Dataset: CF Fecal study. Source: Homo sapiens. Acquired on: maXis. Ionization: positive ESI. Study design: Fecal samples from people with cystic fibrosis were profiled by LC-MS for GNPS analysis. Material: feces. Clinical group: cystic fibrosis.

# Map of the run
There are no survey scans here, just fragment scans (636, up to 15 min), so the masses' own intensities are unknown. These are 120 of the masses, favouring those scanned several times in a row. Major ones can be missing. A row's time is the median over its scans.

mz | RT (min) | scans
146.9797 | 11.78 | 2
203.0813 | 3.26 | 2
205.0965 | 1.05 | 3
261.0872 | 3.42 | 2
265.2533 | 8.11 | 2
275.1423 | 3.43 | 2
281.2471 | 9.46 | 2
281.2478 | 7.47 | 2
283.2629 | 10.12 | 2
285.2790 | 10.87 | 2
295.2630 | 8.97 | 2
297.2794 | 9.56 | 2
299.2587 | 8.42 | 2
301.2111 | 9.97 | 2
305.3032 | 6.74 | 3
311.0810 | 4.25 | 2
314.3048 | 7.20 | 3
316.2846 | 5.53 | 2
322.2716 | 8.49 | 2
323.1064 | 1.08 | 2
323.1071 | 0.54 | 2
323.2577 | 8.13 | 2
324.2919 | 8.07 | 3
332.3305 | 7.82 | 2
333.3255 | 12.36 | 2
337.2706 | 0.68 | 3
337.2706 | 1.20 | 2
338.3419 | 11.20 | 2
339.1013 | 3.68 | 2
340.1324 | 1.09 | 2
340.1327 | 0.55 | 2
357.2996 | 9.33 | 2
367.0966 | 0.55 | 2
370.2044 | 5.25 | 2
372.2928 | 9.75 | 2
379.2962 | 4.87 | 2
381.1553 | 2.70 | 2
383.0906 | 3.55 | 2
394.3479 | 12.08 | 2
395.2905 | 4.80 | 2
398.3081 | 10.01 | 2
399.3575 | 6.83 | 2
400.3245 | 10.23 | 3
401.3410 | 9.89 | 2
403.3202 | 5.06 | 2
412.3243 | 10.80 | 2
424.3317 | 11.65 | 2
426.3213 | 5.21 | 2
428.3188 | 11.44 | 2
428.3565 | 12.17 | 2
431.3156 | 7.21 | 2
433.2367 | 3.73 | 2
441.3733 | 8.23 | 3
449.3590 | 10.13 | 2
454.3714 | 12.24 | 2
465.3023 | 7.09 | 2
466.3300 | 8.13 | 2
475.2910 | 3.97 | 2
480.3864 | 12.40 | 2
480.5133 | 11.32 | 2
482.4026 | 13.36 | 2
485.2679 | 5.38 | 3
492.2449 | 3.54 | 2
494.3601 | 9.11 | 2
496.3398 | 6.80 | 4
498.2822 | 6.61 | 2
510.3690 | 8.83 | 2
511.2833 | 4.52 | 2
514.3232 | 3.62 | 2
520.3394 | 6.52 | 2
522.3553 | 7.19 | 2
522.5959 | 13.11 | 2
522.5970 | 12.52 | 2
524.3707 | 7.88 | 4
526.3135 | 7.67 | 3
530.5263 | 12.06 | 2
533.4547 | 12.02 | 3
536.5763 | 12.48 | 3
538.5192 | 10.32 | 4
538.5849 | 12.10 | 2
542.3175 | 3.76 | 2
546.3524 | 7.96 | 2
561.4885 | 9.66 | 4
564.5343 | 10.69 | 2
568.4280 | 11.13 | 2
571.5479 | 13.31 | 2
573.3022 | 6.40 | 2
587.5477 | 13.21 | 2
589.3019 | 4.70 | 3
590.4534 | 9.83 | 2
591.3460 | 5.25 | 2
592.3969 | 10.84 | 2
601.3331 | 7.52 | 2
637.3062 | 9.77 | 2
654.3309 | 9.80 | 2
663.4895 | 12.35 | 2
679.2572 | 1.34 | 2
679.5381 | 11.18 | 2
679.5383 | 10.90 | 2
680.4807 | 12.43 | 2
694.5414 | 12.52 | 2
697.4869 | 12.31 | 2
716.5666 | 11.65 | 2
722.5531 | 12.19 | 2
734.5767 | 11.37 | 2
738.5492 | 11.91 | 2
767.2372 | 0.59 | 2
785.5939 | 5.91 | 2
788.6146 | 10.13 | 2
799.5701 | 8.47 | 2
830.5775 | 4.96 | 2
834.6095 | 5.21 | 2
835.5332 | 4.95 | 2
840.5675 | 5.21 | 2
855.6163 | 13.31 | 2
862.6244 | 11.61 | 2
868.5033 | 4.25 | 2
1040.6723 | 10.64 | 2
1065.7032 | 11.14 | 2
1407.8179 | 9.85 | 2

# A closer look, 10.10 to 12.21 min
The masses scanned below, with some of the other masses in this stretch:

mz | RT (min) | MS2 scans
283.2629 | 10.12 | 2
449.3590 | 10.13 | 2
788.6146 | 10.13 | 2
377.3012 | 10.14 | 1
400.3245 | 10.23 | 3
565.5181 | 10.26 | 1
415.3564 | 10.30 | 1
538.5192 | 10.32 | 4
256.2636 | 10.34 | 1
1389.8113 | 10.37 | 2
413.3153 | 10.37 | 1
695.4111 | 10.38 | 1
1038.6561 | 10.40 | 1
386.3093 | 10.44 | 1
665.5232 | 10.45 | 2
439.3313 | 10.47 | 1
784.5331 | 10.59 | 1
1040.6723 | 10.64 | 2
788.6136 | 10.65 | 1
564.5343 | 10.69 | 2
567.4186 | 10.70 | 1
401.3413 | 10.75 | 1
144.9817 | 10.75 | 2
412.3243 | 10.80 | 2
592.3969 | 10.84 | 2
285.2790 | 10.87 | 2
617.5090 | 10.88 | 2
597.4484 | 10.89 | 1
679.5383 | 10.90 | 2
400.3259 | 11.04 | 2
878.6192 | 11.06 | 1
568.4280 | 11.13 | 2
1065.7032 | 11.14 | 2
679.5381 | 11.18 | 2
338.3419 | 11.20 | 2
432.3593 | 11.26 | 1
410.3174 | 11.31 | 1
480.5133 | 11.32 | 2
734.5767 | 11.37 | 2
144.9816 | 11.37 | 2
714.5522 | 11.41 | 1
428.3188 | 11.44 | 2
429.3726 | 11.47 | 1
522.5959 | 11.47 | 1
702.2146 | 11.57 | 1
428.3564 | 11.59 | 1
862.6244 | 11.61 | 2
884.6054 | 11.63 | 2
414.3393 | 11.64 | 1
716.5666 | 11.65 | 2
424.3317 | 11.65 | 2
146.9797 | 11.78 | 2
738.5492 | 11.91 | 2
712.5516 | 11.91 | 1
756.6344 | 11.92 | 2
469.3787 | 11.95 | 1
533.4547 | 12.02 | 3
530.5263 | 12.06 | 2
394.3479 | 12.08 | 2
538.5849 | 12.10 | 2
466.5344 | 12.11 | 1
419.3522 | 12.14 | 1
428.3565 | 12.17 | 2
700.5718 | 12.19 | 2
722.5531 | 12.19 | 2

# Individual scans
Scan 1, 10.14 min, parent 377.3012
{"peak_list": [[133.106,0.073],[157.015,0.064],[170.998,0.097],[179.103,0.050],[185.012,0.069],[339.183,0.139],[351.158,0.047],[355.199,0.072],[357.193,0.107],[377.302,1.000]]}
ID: Best ion formula, uncertain: C22H42NaO3+. This ion alone may not settle the call.

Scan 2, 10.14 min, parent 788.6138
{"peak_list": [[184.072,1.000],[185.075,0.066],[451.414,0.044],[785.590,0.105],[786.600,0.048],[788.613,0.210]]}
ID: Level 3: PC 36:1 | C44H86NO8P | [M+H]+. Sum composition; the individual chains are not resolved.
Fragment ions:
  788.613 = precursor
  451.414 = C29H55O3+
  184.072 = C5H15NO4P+

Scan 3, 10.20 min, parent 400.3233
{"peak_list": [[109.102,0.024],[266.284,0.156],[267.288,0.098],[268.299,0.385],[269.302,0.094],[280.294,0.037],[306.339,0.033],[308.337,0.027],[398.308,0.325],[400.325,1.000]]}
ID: Ion C23H46NO2S+, likely [M+H]+ of C23H45NO2S; structure open. This scan alone may not settle the call.
Fragment ions:
  400.325 = precursor
  268.299 = C18H38N+
  266.284 = C18H36N+
  109.102 = C8H13+

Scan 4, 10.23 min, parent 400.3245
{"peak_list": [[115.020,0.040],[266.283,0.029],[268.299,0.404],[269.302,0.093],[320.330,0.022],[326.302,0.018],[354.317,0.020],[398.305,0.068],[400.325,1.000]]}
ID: Ion C23H46NO2S+, likely [M+H]+ of C23H45NO2S; structure open.
Fragment ions:
  400.325 = precursor
  354.317 = C22H44NS+ (loss of CH2O2)
  320.330 = C22H42N+ (loss of CH4O2S)
  268.299 = C18H38N+
  266.283 = C18H36N+
  115.020 = C5H7OS+

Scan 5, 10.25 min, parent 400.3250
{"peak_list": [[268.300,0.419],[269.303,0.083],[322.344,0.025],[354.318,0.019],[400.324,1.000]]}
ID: Ion C23H46NO2S+, likely [M+H]+ of C23H45NO2S; structure open.
Fragment ions:
  400.324 = precursor
  354.318 = C22H44NS+ (loss of CH2O2)
  268.300 = C18H38N+

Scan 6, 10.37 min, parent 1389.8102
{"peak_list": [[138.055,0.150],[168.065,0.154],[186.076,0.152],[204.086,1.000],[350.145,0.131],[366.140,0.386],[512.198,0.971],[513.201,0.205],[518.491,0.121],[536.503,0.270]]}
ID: [M+H]+ of C66H120N2O28; a weak lead is Fuc-GA1 t18:0/16:1, CCCCCCC=CCCCCCCCC(=O)NC(COC1OC(CO)C(OC2OC(CO)C(OC3OC(CO)C(O)C(OC4OC(CO)C(O)C(O)C4OC4OC(C)C(O)C(O)C4O)C3NC(C)=O)C(O)C2O)C(O)C1O)C(O)C(O)CCCCCCCCCCCCCC or something close to it. Class: Sphingolipids.
Fragment ions:
  518.491 = C34H64NO2+
  366.140 = C14H24NO10+
  350.145 = C14H24NO9+
  204.086 = C8H14NO5+
  186.076 = C8H12NO4+
  168.065 = C8H10NO3+
  138.055 = C7H8NO2+
Candidates for C66H120N2O28 [M+H]+, with the chance of each:
  Fuc-GA1 t18:0/16:1, CCCCCCC=CCCCCCCCC(=O)NC(COC1OC(CO)C(OC2OC(CO)C(OC3OC(CO)C(O)C(OC4OC(CO)C(O)C(O)C4OC4OC(C)C(O)C(O)C4O)C3NC(C)=O)C(O)C2O)C(O)C1O)C(O)C(O)CCCCCCCCCCCCCC 0.15
  something else 0.85

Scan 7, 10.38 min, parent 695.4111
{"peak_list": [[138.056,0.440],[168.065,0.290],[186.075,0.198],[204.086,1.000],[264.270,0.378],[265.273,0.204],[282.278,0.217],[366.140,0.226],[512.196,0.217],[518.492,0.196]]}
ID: Best ion formula, uncertain: C36H59N2O11+.
Fragment ions:
  512.196 = C23H32N2O11+•
  366.140 = C14H24NO10+
  282.278 = C18H36NO+
  204.086 = C8H14NO5+
  186.075 = C8H12NO4+
  168.065 = C8H10NO3+

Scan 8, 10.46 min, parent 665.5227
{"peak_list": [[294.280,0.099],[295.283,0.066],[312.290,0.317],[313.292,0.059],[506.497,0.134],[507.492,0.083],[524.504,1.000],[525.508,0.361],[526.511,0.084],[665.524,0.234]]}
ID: Ion C35H74N2O7P+, likely [M+H]+ of C35H73N2O7P; structure open. Class: Organic phosphoric acids and derivatives.
Fragment ions:
  665.524 = precursor
  524.504 = C33H66NO3+
  312.290 = C19H38NO2+
  294.280 = C19H36NO+

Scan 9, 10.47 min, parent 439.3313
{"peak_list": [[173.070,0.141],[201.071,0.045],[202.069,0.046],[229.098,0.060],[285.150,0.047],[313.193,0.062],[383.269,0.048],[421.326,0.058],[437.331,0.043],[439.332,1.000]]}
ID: Best ion formula, uncertain: C28H43N2O2+.

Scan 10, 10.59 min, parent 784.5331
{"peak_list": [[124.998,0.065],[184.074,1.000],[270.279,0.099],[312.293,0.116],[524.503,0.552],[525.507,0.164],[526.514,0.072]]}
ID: Ion C39H79NO12P+, likely [M+H]+ of C39H78NO12P; structure open. Class: Sphingolipids.
Fragment ions:
  524.503 = C33H66NO3+
  270.279 = C17H36NO+
  184.074 = C5H15NO4P+

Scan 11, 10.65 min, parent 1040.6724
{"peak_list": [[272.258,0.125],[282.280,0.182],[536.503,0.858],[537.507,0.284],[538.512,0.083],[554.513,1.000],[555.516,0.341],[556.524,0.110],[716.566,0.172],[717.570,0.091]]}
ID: Best ion formula, uncertain: C52H98NO19+. Some main peaks are unassigned, so the spectrum may be mixed.

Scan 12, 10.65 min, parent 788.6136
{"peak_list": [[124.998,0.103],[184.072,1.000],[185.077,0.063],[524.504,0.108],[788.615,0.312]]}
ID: Ion C44H87NO8P+, likely [M+H]+ of C44H86NO8P; structure open. Class: Glycerophospholipids.
Fragment ions:
  788.615 = precursor
  524.504 = C33H66NO3+
  184.072 = C5H15NO4P+

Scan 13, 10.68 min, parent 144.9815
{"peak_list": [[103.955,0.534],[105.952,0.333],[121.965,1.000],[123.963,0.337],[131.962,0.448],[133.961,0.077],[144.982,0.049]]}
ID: Reads as inorganic or metal-containing ion.

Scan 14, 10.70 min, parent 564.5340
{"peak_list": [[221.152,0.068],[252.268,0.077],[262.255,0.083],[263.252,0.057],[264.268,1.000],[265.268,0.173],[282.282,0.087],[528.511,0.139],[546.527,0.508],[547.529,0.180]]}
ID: A weak lead: Cer 36:2;O2, C36H69NO3, [M+H]+.
Fragment ions:
  528.511 = C36H66NO+ (loss of 2 H2O)
  264.268 = C18H34N+
  252.268 = C17H34N+
  221.152 = C14H21O2+

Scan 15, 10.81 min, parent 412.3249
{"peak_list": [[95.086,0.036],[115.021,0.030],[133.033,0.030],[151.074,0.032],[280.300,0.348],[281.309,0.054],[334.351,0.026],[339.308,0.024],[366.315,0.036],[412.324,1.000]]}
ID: Fragments with one fitting formula: 95.086 C7H11+. Ranked ion formulas (unconfirmed): C24H46NO2S+ 0.38.

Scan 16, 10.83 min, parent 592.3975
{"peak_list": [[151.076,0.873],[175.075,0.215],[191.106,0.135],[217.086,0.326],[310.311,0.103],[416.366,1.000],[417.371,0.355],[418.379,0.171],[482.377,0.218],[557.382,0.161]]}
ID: Precursor loses C6H8O6 to 416.366. Fragments with one fitting formula: 151.076 C9H11O2+.

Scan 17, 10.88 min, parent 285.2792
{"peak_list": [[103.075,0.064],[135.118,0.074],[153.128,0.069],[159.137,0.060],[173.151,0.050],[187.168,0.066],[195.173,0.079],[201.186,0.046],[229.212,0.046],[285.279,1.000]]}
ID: Ion C18H37O2+, likely [M+H]+ of C18H36O2; structure open.

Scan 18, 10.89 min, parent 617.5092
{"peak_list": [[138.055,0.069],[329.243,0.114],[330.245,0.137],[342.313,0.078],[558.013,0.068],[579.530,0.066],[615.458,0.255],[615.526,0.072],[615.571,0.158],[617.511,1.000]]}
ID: Best ion formula, uncertain: C37H70NaO5+. This scan alone may not settle the call.

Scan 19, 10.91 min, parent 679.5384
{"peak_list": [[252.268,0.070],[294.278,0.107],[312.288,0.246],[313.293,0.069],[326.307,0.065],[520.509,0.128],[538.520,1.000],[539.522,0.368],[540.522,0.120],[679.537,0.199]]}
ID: A weak lead: PE-Cer 34:0;O3, C36H75N2O7P, [M+H]+.
Fragment ions:
  679.537 = precursor
  538.520 = C34H68NO3+
  520.509 = C34H66NO2+
  312.288 = C19H38NO2+
  294.278 = C19H36NO+
  252.268 = C17H34N+

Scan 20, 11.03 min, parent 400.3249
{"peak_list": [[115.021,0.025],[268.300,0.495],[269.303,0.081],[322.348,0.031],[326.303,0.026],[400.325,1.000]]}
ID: Ion C23H46NO2S+, likely [M+H]+ of C23H45NO2S; structure open.
Fragment ions:
  400.325 = precursor
  326.303 = C20H40NO2+ (loss of C3H6S)
  268.300 = C18H38N+
  115.021 = C5H7OS+

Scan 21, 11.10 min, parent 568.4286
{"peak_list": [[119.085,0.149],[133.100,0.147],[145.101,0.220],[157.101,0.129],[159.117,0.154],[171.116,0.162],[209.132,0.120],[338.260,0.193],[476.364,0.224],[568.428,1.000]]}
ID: Fragments with one fitting formula: 171.116 C13H15+, 159.117 C12H15+, 157.101 C12H13+, 145.101 C11H13+, 133.100 C10H13+, 119.085 C9H11+. Ranked ion formulas (unconfirmed): C36H59NO2P+ 0.10.

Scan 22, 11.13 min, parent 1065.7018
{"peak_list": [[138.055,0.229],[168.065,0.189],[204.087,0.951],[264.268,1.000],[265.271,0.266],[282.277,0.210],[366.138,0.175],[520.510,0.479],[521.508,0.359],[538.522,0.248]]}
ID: [M+H]+ of C54H100N2O18; a weak lead is CCCCCCCCCCCCCC=CC(O)C(COC1OC(CO)C(OC2OC(CO)C(O)C(OC3OC(CO)C(O)C(O)C3NC(C)=O)C2O)C(O)C1O)NC(=O)CCCCCCCCCCCCCCC or something close to it. Class: Sphingolipids.
Fragment ions:
  366.138 = C14H24NO10+
  282.277 = C18H36NO+
  264.268 = C18H34N+
  204.087 = C8H14NO5+
  168.065 = C8H10NO3+
  138.055 = C7H8NO2+
Candidates for C54H100N2O18 [M+H]+, with the chance of each:
  CCCCCCCCCCCCCC=CC(O)C(COC1OC(CO)C(OC2OC(CO)C(O)C(OC3OC(CO)C(O)C(O)C3NC(C)=O)C2O)C(O)C1O)NC(=O)CCCCCCCCCCCCCCC 0.18
  GA2 d18:1/16:0, CCCCCCCCCCCCCC=CC(O)C(COC1OC(CO)C(OC2OC(CO)C(OC3OC(CO)C(O)C(O)C3NC(C)=O)C(O)C2O)C(O)C1O)NC(=O)CCCCCCCCCCCCCCC 0.17
  something else 0.65

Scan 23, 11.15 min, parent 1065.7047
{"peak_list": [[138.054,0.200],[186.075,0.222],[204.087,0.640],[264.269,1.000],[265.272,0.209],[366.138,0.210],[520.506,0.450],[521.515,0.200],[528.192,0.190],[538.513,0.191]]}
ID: [M+H]+ of C54H100N2O18; a weak lead is CCCCCCCCCCCCCC=CC(O)C(COC1OC(CO)C(OC2OC(CO)C(O)C(OC3OC(CO)C(O)C(O)C3NC(C)=O)C2O)C(O)C1O)NC(=O)CCCCCCCCCCCCCCC or something close to it. Class: Sphingolipids.
Fragment ions:
  366.138 = C14H24NO10+
  264.269 = C18H34N+
  204.087 = C8H14NO5+
  138.054 = C7H8NO2+
Candidates for C54H100N2O18 [M+H]+, with the chance of each:
  CCCCCCCCCCCCCC=CC(O)C(COC1OC(CO)C(OC2OC(CO)C(O)C(OC3OC(CO)C(O)C(O)C3NC(C)=O)C2O)C(O)C1O)NC(=O)CCCCCCCCCCCCCCC 0.18
  GA2 d18:1/16:0, CCCCCCCCCCCCCC=CC(O)C(COC1OC(CO)C(OC2OC(CO)C(OC3OC(CO)C(O)C(O)C3NC(C)=O)C(O)C2O)C(O)C1O)NC(=O)CCCCCCCCCCCCCCC 0.17
  something else 0.65

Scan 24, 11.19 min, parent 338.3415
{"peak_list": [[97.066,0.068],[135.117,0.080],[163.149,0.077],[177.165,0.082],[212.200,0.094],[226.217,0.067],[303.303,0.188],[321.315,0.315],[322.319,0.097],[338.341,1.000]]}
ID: Probably FA 22:1 amide, C22H43NO, as [M+H]+.
Fragment ions:
  338.341 = precursor
  321.315 = C22H41O+ (loss of NH3)
  303.303 = C22H39+ (loss of H2O + NH3)
  226.217 = C14H28NO+
  212.200 = C13H26NO+
  135.117 = C10H15+

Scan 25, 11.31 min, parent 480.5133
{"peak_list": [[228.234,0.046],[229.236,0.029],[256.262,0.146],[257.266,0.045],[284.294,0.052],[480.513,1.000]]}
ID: Ion C32H66NO+, likely [M+H]+ of C32H65NO; structure open. Class: Fatty Acyls.
Fragment ions:
  480.513 = precursor
  284.294 = C18H38NO+
  256.262 = C16H34NO+
Candidates for C32H65NO [M+H]+, with the chance of each:
  N-hexadecylhexadecanamide, CCCCCCCCCCCCCCCCNC(=O)CCCCCCCCCCCCCCC 0.43
  N-tetradecyloctadecanamide, CCCCCCCCCCCCCCCCCC(=O)NCCCCCCCCCCCCCC 0.11
  N-octadecyltetradecanamide, CCCCCCCCCCCCCCCCCCNC(=O)CCCCCCCCCCCCC 0.10
  something else 0.36

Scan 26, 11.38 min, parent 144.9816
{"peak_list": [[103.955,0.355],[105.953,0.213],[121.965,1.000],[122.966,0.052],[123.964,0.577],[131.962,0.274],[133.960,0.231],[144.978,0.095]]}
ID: Reads as inorganic or metal-containing ion.

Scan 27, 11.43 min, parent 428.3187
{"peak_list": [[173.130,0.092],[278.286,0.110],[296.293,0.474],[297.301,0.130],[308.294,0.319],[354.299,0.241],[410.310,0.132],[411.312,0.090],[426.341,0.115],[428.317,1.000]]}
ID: Best ion formula, uncertain: C24H46NO3S+.
Fragment ions:
  428.317 = precursor
  354.299 = C21H40NO3+ (loss of C3H6S)
  308.294 = C20H38NO+
  296.293 = C19H38NO+

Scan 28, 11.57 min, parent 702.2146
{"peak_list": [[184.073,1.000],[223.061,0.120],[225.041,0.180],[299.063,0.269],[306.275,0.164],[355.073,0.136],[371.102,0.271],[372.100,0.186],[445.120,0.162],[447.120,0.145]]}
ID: Reads as siloxane background ion. This scan alone may not settle the call.

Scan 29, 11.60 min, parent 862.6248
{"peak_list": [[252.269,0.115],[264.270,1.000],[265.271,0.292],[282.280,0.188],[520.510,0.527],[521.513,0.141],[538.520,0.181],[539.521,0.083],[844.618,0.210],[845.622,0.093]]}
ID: The ion is C46H88NO13+. This scan alone may not settle the call.

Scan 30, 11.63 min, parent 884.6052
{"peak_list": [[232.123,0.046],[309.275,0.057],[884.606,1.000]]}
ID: Ion C46H87NNaO13+, likely [M+Na]+ of C46H87NO13; structure open. This scan alone may not settle the call.
Fragment ions:
  884.606 = precursor
  309.275 = C18H38NaO2+

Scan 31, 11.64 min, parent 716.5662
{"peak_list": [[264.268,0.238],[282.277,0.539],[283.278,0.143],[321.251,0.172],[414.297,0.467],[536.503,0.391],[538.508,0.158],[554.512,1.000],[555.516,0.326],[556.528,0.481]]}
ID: Ion C40H78NO9+, likely [M+H]+ of C40H77NO9; structure open.
Fragment ions:
  556.528 = C34H70NO4+
  554.512 = C34H68NO4+
  538.508 = C38H66O+•
  536.503 = C34H66NO3+
  264.268 = C18H34N+

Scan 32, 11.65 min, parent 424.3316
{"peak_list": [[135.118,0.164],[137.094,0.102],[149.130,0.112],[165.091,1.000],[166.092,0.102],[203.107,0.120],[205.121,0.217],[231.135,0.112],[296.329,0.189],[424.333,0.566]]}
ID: No confident match or formula.

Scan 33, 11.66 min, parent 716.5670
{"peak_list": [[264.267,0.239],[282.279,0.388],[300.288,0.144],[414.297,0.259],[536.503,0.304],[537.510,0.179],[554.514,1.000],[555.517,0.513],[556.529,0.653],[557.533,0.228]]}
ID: Lipid HexCer 34:0;O4 (C40H79NO10, [M+H-H2O]+); chains and positions are not fixed.
Fragment ions:
  556.529 = C34H70NO4+
  554.514 = C34H68NO4+
  536.503 = C34H66NO3+
  300.288 = C18H38NO2+
  282.279 = C18H36NO+
  264.267 = C18H34N+

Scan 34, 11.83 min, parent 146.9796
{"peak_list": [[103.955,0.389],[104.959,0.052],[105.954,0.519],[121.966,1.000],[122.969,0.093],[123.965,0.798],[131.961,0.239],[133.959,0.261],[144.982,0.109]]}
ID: Reads as inorganic or metal-containing ion.

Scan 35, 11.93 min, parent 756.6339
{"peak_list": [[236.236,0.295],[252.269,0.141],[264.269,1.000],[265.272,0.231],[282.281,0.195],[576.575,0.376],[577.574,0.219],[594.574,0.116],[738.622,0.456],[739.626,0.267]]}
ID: [M+H]+ of HexCer 18:1;O2/20:0, C44H85NO8 (rule-based lipid annotation). Double-bond positions are not determined.
Fragment ions:
  738.622 = C44H84NO7+ (loss of H2O)
  594.574 = C42H74O+•
  264.269 = C18H34N+
  252.269 = C17H34N+
  236.236 = C16H30N+

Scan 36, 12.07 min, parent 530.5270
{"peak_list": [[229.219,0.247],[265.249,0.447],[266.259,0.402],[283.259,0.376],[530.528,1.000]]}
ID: Ion C34H69NNaO+, likely [M+Na]+ of C34H69NO; structure open. This ion alone may not settle the call.
Fragment ions:
  530.528 = precursor
  265.249 = C16H34NaO+

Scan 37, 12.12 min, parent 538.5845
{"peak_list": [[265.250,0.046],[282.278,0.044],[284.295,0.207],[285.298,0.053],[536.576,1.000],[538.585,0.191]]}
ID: Best ion formula, uncertain: C36H74NO+. What was isolated is the M+2 isotope of that ion.

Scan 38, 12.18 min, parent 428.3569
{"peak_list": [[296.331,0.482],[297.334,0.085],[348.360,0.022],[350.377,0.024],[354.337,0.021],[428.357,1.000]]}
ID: Ranked ion formulas (unconfirmed): C25H50NO2S+ 0.18.

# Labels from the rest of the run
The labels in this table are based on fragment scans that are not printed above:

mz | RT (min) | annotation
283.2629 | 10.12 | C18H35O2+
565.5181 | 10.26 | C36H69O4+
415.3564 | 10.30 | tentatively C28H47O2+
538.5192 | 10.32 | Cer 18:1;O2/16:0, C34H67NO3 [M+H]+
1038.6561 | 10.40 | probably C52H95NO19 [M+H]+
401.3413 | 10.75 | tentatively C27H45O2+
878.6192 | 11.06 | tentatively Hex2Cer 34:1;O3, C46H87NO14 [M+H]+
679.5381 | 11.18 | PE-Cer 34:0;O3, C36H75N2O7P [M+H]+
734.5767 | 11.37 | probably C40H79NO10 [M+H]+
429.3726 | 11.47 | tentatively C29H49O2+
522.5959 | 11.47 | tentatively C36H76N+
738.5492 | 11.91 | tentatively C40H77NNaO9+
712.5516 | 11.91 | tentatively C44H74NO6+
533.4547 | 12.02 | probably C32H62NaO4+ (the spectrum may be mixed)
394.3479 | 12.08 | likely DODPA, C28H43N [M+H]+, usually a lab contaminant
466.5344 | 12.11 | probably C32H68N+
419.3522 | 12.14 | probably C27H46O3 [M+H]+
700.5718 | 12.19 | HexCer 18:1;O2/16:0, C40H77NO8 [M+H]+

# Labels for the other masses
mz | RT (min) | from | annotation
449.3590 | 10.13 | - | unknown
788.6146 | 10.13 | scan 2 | PC 36:1, C44H86NO8P [M+H]+
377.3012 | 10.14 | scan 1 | tentatively C22H42NaO3+
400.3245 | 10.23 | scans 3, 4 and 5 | probably C23H45NO2S [M+H]+
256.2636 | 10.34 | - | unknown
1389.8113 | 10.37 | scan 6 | tentatively Fuc-GA1 t18:0/16:1 or an isomer, C66H120N2O28 [M+H]+
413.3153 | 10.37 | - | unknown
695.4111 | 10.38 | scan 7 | tentatively C36H59N2O11+
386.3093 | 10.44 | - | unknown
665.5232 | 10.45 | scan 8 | probably C35H73N2O7P [M+H]+
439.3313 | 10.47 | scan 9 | tentatively C28H43N2O2+
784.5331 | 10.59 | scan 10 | probably C39H78NO12P [M+H]+
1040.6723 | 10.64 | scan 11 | tentatively C52H98NO19+ (the spectrum may be mixed)
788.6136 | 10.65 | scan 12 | probably C44H86NO8P [M+H]+
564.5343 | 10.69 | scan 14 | tentatively Cer 36:2;O2, C36H69NO3 [M+H]+
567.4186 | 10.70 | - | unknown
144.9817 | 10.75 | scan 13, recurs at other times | probably an inorganic or metal-containing ion (perhaps background, or a peak's tail)
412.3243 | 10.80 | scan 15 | unknown
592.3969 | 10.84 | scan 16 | unknown
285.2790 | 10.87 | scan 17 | probably C18H36O2 [M+H]+
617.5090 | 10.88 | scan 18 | tentatively C37H70NaO5+
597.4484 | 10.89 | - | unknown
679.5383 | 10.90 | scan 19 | tentatively PE-Cer 34:0;O3, C36H75N2O7P [M+H]+
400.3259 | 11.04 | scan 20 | probably C23H45NO2S [M+H]+
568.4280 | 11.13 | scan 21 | unknown
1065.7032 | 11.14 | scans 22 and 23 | tentatively CCCCCCCCCCCCCC=CC(O)C(COC1OC(CO)C(OC2OC(CO)C(O)C(OC3OC(CO)C(O)C(O)C3NC(C)=O)C2O)C(O)C1O)NC(=O)CCCCCCCCCCCCCCC or an isomer, C54H100N2O18 [M+H]+
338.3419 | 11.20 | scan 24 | likely FA 22:1 amide, C22H43NO [M+H]+, usually a lab contaminant
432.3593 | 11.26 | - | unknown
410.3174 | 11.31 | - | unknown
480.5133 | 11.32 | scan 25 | probably C32H65NO [M+H]+
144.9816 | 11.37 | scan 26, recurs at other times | probably an inorganic or metal-containing ion (perhaps background, or a peak's tail)
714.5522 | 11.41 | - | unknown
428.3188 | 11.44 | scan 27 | tentatively C24H46NO3S+
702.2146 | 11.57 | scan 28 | probably a siloxane background ion
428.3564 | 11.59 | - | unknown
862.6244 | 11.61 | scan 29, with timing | probably [M+H]+ of the molecule that gives 884.6054 (C46H87NO13)
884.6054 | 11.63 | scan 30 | probably C46H87NO13 [M+Na]+
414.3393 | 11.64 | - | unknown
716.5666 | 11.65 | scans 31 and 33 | HexCer 34:0;O4, C40H79NO10 [M+H-H2O]+
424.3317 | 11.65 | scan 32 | unknown
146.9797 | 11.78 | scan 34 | probably an inorganic or metal-containing ion
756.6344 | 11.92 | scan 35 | HexCer 18:1;O2/20:0, C44H85NO8 [M+H]+
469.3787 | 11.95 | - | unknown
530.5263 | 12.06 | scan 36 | probably C34H69NO [M+Na]+
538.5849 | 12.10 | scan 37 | perhaps an isotope peak of C36H74NO+
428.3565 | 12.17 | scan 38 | unknown
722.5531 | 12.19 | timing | probably [M+Na]+ of the molecule that gives 700.5718 (HexCer 18:1;O2/16:0)

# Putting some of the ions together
- At 11.63 min, 2 masses probably come from one molecule, C46H87NO13: 884.6054 [M+Na]+ and 862.6244 [M+H]+.
- At 12.19 min, 2 masses probably come from one molecule, HexCer 18:1;O2/16:0 (C40H77NO8): 700.5718 [M+H]+ and 722.5531 [M+Na]+.